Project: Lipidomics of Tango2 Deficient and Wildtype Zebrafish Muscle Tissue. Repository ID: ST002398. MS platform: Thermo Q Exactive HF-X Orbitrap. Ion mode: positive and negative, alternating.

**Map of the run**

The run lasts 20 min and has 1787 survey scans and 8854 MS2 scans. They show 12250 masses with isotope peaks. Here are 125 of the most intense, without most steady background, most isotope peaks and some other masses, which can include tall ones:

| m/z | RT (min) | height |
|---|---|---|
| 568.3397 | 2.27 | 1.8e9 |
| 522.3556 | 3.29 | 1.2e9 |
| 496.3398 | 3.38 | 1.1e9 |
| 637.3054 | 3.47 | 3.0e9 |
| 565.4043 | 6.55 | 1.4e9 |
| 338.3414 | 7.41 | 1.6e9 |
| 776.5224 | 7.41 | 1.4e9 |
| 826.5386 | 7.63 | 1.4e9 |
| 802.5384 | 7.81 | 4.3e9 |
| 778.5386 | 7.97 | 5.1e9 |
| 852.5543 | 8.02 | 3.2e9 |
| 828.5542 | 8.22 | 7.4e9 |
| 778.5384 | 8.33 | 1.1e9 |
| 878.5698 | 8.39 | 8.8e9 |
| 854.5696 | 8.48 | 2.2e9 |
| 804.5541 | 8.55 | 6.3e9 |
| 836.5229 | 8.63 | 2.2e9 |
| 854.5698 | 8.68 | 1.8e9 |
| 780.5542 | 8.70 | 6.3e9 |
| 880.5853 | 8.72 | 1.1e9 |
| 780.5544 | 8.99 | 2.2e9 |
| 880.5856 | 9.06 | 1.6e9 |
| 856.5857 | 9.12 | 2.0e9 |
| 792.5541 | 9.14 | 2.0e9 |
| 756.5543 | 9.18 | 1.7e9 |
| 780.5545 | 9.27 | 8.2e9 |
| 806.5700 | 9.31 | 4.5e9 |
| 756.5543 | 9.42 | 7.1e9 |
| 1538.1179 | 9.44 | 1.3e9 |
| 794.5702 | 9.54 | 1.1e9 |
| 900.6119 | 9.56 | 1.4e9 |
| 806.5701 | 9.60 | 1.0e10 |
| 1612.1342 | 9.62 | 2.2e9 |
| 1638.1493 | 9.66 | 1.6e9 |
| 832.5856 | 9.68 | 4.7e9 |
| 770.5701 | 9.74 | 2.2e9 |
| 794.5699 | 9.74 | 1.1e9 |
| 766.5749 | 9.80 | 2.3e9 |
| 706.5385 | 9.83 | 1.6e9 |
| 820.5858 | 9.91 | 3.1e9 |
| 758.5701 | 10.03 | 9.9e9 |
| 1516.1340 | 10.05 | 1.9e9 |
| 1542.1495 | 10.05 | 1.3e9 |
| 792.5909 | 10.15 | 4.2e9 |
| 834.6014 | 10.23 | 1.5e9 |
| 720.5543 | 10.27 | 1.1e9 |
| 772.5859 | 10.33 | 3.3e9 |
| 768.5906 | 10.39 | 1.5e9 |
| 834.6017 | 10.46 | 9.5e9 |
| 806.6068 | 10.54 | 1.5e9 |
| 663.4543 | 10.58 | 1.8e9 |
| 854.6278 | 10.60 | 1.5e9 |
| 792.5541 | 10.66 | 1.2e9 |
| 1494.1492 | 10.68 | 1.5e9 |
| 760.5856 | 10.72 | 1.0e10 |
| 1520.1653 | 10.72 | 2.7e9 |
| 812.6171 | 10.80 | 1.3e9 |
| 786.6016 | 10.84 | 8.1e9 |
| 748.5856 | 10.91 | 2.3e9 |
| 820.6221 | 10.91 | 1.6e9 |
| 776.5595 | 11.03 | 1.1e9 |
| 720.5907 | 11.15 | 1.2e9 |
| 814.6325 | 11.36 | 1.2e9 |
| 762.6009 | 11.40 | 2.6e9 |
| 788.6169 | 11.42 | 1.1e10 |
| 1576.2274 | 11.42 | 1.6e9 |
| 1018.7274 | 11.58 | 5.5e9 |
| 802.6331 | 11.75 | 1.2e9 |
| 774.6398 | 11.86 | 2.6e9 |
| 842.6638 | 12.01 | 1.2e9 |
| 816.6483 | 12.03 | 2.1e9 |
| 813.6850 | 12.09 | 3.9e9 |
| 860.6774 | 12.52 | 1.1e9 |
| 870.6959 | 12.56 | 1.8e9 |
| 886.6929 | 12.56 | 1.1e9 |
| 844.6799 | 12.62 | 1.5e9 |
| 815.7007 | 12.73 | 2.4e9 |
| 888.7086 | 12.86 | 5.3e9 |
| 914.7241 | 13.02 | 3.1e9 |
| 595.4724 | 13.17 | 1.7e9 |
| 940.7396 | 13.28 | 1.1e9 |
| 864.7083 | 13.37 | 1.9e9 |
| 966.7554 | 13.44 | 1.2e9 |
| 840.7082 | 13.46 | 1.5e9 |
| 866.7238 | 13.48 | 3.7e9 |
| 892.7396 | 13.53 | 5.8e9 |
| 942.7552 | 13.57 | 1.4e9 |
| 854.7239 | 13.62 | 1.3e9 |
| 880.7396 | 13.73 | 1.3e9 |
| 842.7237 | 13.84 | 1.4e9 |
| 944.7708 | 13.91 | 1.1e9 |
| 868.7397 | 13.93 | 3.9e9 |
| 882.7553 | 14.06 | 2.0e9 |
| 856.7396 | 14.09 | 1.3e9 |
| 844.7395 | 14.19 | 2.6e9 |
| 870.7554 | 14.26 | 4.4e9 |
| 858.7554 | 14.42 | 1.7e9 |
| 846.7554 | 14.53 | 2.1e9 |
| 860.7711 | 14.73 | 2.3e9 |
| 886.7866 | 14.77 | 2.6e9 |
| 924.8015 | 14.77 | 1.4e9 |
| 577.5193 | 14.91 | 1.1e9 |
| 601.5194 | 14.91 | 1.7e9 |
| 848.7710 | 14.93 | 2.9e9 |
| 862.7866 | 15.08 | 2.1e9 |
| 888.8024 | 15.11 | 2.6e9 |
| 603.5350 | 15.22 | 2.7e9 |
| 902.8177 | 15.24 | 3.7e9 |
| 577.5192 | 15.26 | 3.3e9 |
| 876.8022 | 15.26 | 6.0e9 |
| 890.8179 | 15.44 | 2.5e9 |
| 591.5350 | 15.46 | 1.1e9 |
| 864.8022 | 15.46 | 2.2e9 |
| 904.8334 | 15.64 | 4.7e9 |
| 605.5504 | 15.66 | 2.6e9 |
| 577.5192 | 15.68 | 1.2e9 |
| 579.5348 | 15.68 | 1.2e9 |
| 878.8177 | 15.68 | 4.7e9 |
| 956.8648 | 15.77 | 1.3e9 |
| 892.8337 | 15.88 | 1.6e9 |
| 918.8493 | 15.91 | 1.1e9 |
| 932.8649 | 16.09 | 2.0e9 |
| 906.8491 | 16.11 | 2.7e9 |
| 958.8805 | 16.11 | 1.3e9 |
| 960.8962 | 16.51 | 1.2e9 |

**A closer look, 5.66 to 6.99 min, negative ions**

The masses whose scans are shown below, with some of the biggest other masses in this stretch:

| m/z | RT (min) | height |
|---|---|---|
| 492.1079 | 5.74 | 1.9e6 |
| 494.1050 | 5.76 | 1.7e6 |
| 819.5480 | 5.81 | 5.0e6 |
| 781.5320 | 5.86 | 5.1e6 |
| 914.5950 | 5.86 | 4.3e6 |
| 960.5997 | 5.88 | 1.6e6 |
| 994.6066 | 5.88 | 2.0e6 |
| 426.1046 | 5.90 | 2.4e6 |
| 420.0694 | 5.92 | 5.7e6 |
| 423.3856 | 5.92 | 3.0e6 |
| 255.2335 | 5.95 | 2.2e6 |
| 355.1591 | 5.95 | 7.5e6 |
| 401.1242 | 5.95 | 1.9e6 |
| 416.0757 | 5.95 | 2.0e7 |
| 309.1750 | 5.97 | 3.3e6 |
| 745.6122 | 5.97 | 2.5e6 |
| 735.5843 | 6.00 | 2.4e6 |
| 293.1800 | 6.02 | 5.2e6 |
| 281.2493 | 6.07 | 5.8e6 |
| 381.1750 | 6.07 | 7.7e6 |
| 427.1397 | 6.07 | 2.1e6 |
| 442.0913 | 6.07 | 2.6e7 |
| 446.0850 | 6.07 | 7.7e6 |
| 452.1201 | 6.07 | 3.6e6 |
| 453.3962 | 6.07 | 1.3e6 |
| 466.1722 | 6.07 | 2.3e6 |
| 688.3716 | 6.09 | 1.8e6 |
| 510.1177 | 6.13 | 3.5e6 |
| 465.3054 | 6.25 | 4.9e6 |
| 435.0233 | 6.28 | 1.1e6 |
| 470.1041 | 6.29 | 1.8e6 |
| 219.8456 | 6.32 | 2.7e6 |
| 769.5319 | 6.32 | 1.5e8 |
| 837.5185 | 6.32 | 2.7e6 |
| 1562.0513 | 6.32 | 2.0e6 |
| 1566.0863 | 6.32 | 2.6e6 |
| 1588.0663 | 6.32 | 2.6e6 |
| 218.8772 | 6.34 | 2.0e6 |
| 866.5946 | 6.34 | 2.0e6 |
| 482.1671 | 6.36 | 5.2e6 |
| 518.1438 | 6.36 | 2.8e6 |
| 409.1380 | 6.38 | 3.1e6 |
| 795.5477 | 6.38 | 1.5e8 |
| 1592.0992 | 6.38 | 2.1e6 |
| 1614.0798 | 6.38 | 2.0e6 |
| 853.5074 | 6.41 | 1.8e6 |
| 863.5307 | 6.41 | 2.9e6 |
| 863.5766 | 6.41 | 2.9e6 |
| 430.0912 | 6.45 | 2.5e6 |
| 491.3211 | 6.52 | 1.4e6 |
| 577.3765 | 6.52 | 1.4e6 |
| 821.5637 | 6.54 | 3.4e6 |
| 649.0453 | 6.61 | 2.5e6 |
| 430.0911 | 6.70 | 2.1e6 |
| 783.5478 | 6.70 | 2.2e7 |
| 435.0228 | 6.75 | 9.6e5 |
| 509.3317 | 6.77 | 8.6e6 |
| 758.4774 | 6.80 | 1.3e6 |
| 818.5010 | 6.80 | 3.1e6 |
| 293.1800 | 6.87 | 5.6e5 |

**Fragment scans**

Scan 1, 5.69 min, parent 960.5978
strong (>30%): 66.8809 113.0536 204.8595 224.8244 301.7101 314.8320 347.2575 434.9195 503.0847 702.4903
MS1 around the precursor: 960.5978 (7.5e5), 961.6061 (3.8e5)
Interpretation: Ion formula probably C53H87NO12P-.

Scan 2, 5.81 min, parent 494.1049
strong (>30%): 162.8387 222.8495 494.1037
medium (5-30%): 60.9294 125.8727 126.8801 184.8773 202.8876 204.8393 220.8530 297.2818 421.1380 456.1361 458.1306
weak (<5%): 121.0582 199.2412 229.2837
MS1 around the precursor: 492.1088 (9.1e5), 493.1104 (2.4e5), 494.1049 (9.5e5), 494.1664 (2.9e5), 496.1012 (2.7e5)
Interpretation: Reads as inorganic or metal-containing ion.

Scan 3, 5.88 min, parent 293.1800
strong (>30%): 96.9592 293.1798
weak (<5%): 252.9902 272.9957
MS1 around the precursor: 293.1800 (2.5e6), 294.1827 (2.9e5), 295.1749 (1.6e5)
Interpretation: Ion C14H29O4S-, likely [M-H]- of C14H30O4S; structure open.

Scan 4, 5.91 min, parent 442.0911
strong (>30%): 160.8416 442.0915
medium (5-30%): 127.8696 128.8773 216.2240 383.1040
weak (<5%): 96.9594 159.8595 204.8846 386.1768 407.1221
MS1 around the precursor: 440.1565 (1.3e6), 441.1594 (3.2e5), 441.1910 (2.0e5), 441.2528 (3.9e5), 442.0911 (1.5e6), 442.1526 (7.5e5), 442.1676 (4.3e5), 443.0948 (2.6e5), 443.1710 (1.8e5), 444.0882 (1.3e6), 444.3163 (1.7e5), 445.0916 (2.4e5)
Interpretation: Reads as inorganic or metal-containing ion. A better scan would help confirm this.

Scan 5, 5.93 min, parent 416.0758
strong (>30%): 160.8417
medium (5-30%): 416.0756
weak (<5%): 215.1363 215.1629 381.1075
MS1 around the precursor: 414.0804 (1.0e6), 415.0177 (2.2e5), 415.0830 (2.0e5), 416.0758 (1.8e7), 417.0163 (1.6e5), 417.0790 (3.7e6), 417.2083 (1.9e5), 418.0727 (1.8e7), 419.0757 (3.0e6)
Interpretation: Reads as inorganic or metal-containing ion.

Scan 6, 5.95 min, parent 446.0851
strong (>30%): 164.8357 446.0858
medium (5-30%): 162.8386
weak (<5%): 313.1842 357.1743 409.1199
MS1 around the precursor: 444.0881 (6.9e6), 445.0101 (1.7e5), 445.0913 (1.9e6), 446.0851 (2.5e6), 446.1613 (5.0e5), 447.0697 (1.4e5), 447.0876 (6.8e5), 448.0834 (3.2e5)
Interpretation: Reads as inorganic or metal-containing ion.

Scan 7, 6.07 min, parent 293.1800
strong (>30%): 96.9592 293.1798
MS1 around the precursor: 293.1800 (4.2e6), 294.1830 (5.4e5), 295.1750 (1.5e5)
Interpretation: Ion C14H29O4S-, likely [M-H]- of C14H30O4S; structure open.

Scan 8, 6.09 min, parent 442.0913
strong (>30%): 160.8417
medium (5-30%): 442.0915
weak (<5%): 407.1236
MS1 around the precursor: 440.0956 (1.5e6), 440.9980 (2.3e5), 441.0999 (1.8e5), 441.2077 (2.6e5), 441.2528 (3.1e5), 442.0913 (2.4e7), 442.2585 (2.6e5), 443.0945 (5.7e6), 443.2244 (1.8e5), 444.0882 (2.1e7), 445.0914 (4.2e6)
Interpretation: Reads as inorganic or metal-containing ion. A better scan would help confirm this.

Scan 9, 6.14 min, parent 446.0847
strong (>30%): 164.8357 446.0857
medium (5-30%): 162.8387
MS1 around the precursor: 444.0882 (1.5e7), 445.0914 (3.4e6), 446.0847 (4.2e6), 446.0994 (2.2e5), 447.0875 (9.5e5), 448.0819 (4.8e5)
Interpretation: Reads as inorganic or metal-containing ion.

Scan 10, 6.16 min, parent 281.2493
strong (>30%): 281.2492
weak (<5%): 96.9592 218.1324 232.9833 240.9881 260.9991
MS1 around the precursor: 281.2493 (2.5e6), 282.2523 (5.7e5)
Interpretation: Ion formula probably C18H33O2-.

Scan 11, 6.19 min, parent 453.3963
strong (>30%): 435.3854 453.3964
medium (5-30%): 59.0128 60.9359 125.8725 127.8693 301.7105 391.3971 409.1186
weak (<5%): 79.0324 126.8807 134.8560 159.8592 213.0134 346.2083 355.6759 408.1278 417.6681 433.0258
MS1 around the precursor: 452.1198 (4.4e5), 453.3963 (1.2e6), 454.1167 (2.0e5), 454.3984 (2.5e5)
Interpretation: Ion C28H53O4-, likely [M-H]- of C28H54O4; structure open.
Annotated peaks:
- m/z 453.3964 C28H53O4- precursor
- m/z 435.3854 C28H51O3- loss of H2O
- m/z 391.3971 C27H51O- loss of CH2O3

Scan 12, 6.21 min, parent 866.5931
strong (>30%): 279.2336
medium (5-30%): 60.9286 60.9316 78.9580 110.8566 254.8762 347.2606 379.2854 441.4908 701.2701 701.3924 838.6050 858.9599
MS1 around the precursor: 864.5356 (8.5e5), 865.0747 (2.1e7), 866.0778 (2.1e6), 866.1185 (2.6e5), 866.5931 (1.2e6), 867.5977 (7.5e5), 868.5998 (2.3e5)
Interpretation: Ion formula probably C48H85NO10P-. Class: Glycerophospholipids. The spectrum may be mixed.
Annotated peaks:
- m/z 347.2606 C22H35O3-
- m/z 279.2336 C18H31O2-

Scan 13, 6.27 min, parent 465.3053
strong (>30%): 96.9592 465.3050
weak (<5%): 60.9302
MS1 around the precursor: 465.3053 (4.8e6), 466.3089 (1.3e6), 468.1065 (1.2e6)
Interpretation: Composition C27H45O4S-; not identified further.

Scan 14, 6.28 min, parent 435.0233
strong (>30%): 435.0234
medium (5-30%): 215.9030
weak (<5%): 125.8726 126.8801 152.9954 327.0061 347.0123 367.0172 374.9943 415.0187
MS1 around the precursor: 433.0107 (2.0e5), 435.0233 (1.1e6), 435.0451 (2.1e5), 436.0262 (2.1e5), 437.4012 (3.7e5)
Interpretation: Reads as inorganic or metal-containing ion. A better scan would help confirm this.

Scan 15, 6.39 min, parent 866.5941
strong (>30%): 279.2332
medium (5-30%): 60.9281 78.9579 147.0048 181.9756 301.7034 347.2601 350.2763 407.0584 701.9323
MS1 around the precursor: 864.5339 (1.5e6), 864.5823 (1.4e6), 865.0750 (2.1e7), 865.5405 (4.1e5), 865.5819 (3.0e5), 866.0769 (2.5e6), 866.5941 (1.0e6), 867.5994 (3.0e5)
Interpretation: Ion formula probably C48H85NO10P-. A better scan would help confirm this. The spectrum may be mixed.
Annotated peaks:
- m/z 347.2601 C22H35O3-
- m/z 279.2332 C18H31O2-

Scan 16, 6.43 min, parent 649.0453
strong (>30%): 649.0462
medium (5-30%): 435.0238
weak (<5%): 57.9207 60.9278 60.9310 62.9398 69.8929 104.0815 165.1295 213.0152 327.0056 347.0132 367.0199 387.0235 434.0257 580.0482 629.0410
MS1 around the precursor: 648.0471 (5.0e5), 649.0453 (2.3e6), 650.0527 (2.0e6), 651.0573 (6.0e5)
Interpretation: Losses from the precursor: HF to 629.0410. Small ions: 165.1295 C11H17O-.

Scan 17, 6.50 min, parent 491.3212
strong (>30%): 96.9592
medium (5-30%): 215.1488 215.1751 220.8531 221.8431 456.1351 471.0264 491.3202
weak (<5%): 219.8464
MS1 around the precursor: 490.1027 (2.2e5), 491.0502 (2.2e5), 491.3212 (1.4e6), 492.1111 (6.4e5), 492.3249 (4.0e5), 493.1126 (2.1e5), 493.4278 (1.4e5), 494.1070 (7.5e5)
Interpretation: Ion formula probably C29H47O4S-. This ion alone may not settle the call.

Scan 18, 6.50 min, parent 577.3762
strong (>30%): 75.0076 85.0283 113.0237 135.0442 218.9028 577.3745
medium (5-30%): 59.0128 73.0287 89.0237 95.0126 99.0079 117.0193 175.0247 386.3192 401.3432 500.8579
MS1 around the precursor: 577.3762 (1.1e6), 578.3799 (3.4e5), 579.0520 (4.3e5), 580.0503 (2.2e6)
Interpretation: Formula candidates: C34H49N4O4-, score 0.08.

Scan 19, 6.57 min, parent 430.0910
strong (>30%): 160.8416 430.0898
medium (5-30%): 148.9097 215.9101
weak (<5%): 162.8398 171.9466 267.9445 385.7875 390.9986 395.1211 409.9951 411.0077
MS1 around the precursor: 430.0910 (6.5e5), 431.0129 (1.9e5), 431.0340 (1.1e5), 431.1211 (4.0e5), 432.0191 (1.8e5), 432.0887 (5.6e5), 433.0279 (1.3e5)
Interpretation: Reads as inorganic or metal-containing ion.

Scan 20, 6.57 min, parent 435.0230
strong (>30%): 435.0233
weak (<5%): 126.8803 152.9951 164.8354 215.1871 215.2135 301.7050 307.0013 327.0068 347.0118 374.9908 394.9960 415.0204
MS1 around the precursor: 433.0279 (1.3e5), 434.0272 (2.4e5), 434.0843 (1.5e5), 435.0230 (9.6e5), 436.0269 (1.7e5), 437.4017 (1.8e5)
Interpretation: Reads as inorganic or metal-containing ion. A better scan would help confirm this.

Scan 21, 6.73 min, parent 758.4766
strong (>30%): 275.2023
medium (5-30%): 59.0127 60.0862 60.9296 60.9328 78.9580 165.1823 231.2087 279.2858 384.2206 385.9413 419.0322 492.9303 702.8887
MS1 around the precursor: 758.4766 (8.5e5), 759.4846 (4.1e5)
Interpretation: Ion formula probably C43H69NO8P-. A better scan would help confirm this.
Ranked candidates for C43H70NO8P [M-H]-:
- CCC=CCC=CCC=CCC=CCCCCC(=O)OCC(O)COP(=O)(O)OCCNC(=O)CCCC=CCC=CCC=CCC=CCCCCC (0.11)
- other (0.89)
Annotated peaks:
- m/z 384.2206 C23H30NO4-
- m/z 275.2023 C18H27O2-

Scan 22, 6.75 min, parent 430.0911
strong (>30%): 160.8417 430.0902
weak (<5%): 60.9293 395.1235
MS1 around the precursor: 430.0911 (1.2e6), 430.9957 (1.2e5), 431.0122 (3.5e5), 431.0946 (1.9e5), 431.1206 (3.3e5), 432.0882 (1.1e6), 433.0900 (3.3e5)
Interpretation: Reads as inorganic or metal-containing ion.

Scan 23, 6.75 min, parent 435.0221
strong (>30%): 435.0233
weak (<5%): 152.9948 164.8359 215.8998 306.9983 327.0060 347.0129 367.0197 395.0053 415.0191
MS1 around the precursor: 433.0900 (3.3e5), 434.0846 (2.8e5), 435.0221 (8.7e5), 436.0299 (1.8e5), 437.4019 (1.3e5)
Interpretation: Reads as inorganic or metal-containing ion. A better scan would help confirm this.

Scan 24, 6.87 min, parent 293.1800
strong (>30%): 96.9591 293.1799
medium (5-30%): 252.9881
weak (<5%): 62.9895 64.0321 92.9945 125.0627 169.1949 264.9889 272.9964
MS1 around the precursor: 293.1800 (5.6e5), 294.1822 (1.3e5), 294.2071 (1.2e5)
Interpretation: Ion C14H29O4S-, likely [M-H]- of C14H30O4S; structure open.

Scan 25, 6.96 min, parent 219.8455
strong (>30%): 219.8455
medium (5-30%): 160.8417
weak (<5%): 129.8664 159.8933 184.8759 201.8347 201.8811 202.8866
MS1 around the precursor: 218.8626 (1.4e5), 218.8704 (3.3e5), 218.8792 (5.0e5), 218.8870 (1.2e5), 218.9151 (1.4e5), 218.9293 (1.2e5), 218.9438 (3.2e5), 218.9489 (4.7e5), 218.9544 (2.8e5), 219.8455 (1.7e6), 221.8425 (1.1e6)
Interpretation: Reads as inorganic or metal-containing ion.

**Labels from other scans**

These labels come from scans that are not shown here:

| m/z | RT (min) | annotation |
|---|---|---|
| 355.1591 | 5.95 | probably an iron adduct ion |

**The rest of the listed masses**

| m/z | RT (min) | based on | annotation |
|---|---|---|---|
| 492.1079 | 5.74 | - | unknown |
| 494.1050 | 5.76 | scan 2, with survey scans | probably an isotope peak of 492.1079 |
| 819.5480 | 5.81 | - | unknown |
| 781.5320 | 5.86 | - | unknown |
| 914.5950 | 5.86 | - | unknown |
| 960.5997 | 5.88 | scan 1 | tentatively C53H87NO12P- |
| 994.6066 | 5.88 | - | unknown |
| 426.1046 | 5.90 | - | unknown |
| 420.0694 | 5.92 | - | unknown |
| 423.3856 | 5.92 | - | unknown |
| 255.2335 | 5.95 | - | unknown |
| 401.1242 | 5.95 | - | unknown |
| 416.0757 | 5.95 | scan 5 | probably an inorganic or metal-containing ion |
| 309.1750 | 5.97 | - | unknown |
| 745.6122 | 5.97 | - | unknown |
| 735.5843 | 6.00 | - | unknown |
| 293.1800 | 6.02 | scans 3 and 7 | probably C14H30O4S [M-H]- |
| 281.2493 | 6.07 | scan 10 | tentatively C18H33O2- |
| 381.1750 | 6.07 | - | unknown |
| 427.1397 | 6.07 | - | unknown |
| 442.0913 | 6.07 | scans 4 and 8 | probably an inorganic or metal-containing ion |
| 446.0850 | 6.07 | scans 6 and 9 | probably an inorganic or metal-containing ion |
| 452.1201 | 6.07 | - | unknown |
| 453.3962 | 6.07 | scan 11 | probably C28H54O4 [M-H]- |
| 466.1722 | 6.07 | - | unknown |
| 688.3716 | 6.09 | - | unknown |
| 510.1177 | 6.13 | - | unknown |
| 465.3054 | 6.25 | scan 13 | probably C27H45O4S- |
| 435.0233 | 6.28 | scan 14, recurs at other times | probably an inorganic or metal-containing ion (perhaps background, or a peak's tail) |
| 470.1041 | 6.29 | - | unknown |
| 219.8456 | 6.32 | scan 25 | probably an inorganic or metal-containing ion |
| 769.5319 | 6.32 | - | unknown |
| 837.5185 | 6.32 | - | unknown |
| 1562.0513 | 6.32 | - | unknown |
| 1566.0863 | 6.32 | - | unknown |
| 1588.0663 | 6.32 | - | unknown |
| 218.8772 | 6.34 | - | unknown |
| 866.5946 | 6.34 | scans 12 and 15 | tentatively C48H85NO10P- (the spectrum may be mixed) |
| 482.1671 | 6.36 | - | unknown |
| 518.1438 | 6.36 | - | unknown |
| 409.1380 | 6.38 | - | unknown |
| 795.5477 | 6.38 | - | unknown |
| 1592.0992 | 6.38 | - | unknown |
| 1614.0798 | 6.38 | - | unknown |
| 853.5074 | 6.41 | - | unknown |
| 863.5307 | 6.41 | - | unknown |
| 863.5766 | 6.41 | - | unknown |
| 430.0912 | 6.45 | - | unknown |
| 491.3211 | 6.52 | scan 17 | tentatively C29H47O4S- |
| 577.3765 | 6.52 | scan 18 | unknown |
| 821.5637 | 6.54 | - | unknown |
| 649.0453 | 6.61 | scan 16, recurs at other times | unknown (perhaps background, or a peak's tail) |
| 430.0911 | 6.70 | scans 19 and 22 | probably an inorganic or metal-containing ion |
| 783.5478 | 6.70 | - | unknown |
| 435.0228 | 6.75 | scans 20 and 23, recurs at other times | probably an inorganic or metal-containing ion (perhaps background, or a peak's tail) |
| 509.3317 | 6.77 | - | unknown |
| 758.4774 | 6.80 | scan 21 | tentatively C43H69NO8P- |
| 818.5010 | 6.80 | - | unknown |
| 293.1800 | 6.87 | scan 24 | probably C14H30O4S [M-H]- |